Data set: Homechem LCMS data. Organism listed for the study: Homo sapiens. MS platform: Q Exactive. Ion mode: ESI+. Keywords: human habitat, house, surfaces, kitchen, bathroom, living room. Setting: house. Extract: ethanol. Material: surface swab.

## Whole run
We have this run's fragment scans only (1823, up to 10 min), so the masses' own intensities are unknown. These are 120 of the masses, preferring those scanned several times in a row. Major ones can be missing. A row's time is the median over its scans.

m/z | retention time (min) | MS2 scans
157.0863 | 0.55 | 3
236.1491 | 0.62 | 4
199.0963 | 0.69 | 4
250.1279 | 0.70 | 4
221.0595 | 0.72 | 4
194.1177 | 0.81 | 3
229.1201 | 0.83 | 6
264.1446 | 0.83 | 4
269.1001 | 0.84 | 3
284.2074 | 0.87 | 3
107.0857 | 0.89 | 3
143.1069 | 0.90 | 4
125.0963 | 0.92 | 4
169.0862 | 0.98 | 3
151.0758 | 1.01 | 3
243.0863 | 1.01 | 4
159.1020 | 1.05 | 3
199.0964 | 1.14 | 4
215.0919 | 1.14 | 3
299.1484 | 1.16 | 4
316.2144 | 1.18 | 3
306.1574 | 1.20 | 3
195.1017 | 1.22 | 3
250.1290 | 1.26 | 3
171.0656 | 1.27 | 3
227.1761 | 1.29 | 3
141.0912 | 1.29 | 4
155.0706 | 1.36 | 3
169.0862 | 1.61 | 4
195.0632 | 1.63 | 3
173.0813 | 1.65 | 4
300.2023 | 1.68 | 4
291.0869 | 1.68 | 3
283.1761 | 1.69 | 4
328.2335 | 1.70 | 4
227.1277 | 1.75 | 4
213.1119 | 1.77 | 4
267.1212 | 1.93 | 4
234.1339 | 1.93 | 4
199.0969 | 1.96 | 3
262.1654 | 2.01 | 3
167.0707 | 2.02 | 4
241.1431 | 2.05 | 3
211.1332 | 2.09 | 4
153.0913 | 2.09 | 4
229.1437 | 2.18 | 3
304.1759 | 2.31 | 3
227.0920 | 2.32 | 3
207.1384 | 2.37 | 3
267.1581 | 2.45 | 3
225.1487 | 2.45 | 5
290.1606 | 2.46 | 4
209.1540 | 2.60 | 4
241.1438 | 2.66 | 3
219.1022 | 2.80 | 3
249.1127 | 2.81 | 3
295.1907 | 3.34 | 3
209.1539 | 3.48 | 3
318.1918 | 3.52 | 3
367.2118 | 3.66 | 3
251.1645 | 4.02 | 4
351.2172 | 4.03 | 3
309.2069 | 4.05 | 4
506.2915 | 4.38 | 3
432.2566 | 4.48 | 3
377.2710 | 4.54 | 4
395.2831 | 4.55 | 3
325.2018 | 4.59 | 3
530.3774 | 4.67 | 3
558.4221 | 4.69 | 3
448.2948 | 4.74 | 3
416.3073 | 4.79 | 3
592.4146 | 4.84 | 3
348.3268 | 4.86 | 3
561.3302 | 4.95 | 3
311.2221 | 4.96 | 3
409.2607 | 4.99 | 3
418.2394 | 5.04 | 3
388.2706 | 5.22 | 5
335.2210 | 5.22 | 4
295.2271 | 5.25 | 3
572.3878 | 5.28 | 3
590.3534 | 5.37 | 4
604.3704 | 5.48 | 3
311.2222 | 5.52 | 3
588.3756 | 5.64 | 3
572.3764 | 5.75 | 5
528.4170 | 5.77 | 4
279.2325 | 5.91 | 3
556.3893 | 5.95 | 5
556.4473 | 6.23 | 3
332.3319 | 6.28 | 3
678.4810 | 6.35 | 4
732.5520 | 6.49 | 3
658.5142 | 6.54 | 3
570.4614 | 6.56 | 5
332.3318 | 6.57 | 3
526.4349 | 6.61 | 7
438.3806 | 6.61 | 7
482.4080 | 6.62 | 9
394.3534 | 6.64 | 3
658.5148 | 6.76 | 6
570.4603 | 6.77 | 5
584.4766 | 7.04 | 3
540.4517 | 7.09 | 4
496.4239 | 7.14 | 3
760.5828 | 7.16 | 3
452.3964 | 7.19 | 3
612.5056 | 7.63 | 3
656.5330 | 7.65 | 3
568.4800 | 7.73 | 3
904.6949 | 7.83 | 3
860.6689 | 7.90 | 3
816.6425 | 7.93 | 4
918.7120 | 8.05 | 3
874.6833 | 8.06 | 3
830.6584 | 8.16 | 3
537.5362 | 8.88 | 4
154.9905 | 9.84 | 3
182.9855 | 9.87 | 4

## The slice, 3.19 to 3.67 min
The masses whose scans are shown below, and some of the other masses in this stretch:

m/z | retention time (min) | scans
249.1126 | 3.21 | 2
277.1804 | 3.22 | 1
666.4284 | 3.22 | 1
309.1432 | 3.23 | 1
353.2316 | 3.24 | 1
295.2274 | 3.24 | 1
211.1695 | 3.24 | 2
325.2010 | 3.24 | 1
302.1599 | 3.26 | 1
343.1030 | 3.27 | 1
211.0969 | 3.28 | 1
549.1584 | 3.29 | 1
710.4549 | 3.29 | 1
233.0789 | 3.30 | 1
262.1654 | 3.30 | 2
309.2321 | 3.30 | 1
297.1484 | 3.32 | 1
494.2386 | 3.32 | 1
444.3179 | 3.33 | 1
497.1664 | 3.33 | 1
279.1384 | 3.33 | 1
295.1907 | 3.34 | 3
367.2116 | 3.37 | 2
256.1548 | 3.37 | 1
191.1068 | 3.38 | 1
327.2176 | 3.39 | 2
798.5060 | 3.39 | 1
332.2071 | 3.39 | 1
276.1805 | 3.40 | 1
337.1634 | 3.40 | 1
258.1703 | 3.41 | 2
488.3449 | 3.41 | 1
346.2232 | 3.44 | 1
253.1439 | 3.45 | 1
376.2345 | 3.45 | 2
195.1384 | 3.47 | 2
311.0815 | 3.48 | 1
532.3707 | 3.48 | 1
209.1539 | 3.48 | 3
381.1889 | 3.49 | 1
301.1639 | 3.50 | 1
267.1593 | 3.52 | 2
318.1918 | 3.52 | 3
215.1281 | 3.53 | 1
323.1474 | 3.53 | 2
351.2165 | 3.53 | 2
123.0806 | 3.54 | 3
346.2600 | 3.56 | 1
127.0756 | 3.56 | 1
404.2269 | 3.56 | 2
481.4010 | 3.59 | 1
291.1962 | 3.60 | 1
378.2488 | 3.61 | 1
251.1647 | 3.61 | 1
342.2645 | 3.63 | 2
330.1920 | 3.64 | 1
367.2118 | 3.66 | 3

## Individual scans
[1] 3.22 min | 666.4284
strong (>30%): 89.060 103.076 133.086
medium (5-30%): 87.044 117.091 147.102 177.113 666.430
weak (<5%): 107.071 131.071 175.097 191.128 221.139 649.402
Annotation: Likely COCCOCCOCCOCCOCCOCCOCCOCCOCCOCCOCCOCCOCCOCCO (C29H60O15, [M+NH4]+). Class: Organooxygen compounds.
Ranked candidates for C29H60O15 [M+NH4]+:
COCCOCCOCCOCCOCCOCCOCCOCCOCCOCCOCCOCCOCCOCCO: 0.72
not listed: 0.28

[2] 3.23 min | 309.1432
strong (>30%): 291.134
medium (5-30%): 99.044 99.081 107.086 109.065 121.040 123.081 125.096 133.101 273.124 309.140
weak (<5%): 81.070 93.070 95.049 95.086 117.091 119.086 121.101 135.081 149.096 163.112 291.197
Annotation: Small ions: 133.101 C10H13+, 109.065 C7H9O+, 107.086 C8H11+, 99.081 C6H11O+, 99.044 C5H7O2+.

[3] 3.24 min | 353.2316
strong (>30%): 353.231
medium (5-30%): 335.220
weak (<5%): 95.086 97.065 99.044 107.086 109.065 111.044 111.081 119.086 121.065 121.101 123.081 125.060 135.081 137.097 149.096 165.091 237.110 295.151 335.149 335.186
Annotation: A weak lead: FA 18:1;O3, C18H34O5, [M+Na]+.

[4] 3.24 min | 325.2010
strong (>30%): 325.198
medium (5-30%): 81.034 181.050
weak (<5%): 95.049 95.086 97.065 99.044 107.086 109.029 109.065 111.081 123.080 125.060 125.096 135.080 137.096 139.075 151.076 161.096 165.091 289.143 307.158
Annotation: Ranked ion formulas (unconfirmed): C18H29O5+ 0.53. Small ions: 109.065 C7H9O+, 109.029 C6H5O2+, 99.044 C5H7O2+, 97.065 C6H9O+, 81.034 C5H5O+.

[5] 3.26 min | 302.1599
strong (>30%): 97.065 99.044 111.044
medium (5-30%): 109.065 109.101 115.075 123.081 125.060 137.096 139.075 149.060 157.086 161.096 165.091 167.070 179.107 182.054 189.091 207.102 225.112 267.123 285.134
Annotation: Likely formula C14H20O6 ([M+NH4]+, ion C14H24NO6+).

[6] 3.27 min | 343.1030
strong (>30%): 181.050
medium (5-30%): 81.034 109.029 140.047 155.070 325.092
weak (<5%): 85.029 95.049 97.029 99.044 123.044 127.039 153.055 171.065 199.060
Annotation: [M+H-H2O]+ of C15H20O10; a weak lead is COc1cc(C(=O)OCC2OC(O)C(O)C(O)C2O)cc(OC)c1O or something close to it. Class: Tannins.

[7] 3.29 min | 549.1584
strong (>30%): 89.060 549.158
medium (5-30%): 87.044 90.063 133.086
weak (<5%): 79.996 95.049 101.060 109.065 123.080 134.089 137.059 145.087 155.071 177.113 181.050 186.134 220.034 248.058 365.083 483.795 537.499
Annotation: Likely formula C24H30O13 ([M+Na]+, ion C24H30NaO13+). Class: Tannins.
Ranked candidates for C24H30O13 [M+Na]+:
COc1cc(C(=O)OCC2OC(Oc3c(OC)cc(CO)cc3OC)C(O)C(O)C2O)cc(OC)c1O (in silico): 0.17
COc1cc(C(=O)OCC2OC(Oc3cc(OC)c(OC)c(OC)c3)C(O)C(O)C2O)cc(OC)c1O: 0.05
not listed: 0.78

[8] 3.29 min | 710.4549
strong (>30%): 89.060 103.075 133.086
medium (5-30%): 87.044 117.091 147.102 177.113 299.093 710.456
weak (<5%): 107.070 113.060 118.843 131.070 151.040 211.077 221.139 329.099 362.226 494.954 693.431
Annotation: [M+NH4]+ of C31H64O16; best candidate, uncertain: COCCOCCOCCOCCOCCOCCOCCOCCOCCOCCOCCOCCOCCOCCOCCO. Class: Organooxygen compounds.
Ranked candidates for C31H64O16 [M+NH4]+:
COCCOCCOCCOCCOCCOCCOCCOCCOCCOCCOCCOCCOCCOCCOCCO: 0.62
not listed: 0.38

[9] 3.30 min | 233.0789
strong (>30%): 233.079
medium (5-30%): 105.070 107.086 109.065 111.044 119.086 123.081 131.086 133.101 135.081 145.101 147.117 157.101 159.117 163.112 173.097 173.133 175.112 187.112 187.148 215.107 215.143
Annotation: Likely formula C11H14O4 ([M+Na]+, ion C11H14NaO4+).

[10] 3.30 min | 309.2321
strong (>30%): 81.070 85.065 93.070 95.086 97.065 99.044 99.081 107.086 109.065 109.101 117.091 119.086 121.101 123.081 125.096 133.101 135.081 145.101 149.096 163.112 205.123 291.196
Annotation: Small ions: 121.101 C9H13+, 117.091 C6H13O2+, 109.065 C7H9O+, 107.086 C8H11+, 99.044 C5H7O2+.

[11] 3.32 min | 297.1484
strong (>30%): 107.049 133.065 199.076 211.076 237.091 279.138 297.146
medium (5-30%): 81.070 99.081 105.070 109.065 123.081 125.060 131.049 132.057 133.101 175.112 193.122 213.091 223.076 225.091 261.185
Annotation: Best ion formula, uncertain: C19H21O3+.

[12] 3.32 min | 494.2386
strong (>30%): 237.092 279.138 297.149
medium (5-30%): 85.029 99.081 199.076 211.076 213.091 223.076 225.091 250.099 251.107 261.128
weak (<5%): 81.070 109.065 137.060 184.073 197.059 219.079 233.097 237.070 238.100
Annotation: Composition C25H36NO9+; not identified further.

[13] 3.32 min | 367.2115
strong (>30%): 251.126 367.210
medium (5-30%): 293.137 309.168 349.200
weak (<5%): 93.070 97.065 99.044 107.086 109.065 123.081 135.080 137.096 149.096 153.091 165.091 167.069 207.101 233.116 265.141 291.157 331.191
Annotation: Probably not a sample metabolite as such: magnesium adduct ion, MgC16H36O5Cl+.

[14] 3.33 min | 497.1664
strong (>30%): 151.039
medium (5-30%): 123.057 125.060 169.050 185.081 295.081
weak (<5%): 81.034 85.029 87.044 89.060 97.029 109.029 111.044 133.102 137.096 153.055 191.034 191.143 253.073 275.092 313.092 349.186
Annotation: [M+H]+ of C23H28O12; a weak lead is COc1cc(C(=O)OCC2OC(Oc3cc(OC)c(OC)c(OC)c3)C(O)C(O)C2O)ccc1O or something close to it. Class: Tannins.

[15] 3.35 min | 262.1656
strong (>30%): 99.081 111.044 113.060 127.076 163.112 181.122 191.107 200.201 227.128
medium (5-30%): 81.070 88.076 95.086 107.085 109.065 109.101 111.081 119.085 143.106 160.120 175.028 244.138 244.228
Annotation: Best ion formula, uncertain: C12H24NO5+.

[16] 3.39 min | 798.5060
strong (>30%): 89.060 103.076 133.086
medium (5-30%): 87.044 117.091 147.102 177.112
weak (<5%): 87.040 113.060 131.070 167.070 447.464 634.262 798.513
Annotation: Likely formula C35H72O18 ([M+NH4]+, ion C35H76NO18+). Class: Organooxygen compounds.
Ranked candidates for C35H72O18 [M+NH4]+:
COCCOCCOCCOCCOCCOCCOCCOCCOCCOCCOCCOCCOCCOCCOCCOCCOCCO: 0.45
COCCOCCOCCOCCOCC(COCCOCCOCCOCCOC)(COCCOCCOCCOCCOC)COCC(O)CO: 0.04
not listed: 0.51

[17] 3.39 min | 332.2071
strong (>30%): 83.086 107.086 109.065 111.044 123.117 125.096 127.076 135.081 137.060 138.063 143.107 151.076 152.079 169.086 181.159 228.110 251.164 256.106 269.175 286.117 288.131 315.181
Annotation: Likely formula C16H26O6 ([M+NH4]+, ion C16H30NO6+).

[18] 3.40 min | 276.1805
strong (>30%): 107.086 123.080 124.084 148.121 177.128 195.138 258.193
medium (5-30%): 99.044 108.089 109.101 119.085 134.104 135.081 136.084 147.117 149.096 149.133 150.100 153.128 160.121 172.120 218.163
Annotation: Best ion formula, uncertain: C13H26NO5+. Another ion of the same compound would help confirm this.

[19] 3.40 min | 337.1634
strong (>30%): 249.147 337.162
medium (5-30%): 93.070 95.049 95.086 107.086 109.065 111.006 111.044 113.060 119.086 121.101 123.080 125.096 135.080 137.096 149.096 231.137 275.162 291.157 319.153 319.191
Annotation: Comes out with scan 17, and the two masses fit one molecule, C16H26O6, as [M+NH4]+ there and [M+Na]+ here. So this ion is probably C16H26NaO6+.

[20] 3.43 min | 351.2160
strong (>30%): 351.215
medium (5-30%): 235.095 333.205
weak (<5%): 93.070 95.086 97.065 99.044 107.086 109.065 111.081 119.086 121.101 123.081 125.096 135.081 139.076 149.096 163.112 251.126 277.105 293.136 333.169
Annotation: Best ion formula, uncertain: C18H32NaO5+.

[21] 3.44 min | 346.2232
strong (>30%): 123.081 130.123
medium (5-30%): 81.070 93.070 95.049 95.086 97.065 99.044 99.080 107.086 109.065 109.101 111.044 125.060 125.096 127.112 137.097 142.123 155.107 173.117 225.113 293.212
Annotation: Composition C17H32NO6+; not identified further. This scan alone may not settle the call.

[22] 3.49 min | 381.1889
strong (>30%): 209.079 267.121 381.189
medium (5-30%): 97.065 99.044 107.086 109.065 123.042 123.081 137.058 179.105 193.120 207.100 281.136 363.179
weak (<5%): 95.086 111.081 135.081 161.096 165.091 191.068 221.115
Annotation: Likely formula C18H30O7 ([M+Na]+, ion C18H30NaO7+).

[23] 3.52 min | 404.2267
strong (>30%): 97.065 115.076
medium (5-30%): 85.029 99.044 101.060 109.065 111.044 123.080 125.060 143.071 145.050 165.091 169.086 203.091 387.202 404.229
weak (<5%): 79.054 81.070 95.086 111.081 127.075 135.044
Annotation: Likely formula C19H30O8 ([M+NH4]+, ion C19H34NO8+).

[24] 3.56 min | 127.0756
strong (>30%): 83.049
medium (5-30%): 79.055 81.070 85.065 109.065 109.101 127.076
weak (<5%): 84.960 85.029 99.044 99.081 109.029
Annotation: Composition C7H11O2+; not identified further.

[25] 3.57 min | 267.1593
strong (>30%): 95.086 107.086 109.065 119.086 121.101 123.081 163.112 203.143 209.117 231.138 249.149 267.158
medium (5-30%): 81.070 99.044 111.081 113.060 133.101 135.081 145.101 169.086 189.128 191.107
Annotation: Composition C15H23O4+; not identified further.

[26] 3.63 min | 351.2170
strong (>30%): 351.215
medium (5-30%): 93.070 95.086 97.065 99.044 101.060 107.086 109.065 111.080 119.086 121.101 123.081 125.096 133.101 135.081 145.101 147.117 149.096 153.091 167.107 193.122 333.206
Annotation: Composition C20H31O5+; not identified further.

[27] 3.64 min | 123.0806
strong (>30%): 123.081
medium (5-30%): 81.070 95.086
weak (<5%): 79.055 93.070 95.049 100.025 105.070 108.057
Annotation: Composition C8H11O+; not identified further.

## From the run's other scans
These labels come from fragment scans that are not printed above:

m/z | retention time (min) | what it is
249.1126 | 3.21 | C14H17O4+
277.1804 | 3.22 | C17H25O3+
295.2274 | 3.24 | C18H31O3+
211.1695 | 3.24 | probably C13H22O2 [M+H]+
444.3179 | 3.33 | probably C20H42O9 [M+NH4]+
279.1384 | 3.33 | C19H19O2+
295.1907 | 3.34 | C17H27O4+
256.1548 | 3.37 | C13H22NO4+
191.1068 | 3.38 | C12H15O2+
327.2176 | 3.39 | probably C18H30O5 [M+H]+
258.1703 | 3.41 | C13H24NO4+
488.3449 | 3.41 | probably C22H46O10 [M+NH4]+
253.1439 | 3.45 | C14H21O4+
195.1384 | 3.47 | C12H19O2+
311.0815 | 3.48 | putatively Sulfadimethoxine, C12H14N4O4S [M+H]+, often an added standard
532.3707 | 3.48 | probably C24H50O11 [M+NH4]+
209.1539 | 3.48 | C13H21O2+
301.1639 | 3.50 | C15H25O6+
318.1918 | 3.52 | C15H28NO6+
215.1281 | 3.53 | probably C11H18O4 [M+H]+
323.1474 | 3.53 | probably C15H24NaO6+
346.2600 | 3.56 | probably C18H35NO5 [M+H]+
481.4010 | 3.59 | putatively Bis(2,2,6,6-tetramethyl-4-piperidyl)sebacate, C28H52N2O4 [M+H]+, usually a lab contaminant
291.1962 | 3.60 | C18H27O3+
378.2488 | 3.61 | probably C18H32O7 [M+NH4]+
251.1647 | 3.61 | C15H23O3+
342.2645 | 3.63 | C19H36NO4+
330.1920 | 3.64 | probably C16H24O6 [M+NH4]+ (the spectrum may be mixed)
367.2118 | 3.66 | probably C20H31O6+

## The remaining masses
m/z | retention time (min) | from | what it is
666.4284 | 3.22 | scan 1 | likely COCCOCCOCCOCCOCCOCCOCCOCCOCCOCCOCCOCCOCCOCCO, C29H60O15 [M+NH4]+, usually a lab contaminant
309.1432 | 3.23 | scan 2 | unassigned
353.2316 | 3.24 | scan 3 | tentatively FA 18:1;O3, C18H34O5 [M+Na]+
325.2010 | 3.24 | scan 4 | unassigned
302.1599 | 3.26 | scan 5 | probably C14H20O6 [M+NH4]+
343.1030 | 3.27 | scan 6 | tentatively COc1cc(C(=O)OCC2OC(O)C(O)C(O)C2O)cc(OC)c1O or an isomer, C15H20O10 [M+H-H2O]+
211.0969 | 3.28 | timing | probably [M+H]+ of the molecule that gives 233.0789 (C11H14O4)
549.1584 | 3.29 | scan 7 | probably C24H30O13 [M+Na]+
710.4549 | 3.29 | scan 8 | tentatively COCCOCCOCCOCCOCCOCCOCCOCCOCCOCCOCCOCCOCCOCCOCCO, C31H64O16 [M+NH4]+, usually a lab contaminant
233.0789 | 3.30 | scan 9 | probably C11H14O4 [M+Na]+
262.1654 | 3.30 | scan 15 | tentatively C12H24NO5+
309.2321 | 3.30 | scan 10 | unassigned
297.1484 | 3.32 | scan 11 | tentatively C19H21O3+
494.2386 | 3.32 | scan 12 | C25H36NO9+
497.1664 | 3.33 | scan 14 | tentatively COc1cc(C(=O)OCC2OC(Oc3cc(OC)c(OC)c(OC)c3)C(O)C(O)C2O)ccc1O or an isomer, C23H28O12 [M+H]+
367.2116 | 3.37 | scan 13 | probably a magnesium adduct ion
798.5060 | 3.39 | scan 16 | probably C35H72O18 [M+NH4]+
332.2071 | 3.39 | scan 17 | probably C16H26O6 [M+NH4]+
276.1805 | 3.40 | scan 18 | tentatively C13H26NO5+
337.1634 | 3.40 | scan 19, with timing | probably [M+Na]+ of the molecule that gives 332.2071 (C16H26O6)
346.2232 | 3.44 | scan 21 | probably C17H32NO6+
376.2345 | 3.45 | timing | probably [M+NH4]+ of the molecule that gives 381.1889 (C18H30O7)
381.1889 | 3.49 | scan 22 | probably C18H30O7 [M+Na]+
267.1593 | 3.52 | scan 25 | C15H23O4+
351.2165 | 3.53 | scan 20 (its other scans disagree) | tentatively C18H32NaO5+
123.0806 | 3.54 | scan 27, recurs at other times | C8H11O+ (perhaps background, or a peak's tail)
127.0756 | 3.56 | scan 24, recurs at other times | C7H11O2+ (perhaps background, or a peak's tail)
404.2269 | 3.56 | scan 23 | probably C19H30O8 [M+NH4]+

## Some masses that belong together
- At 3.30 min, 2 masses probably come from one molecule, C11H14O4: 233.0789 [M+Na]+ and 211.0969 [M+H]+.
- At 3.39 min, 2 masses probably come from one molecule, C16H26O6: 332.2071 [M+NH4]+ and 337.1634 [M+Na]+.
- At 3.49 min, 2 masses probably come from one molecule, C18H30O7: 381.1889 [M+Na]+ and 376.2345 [M+NH4]+.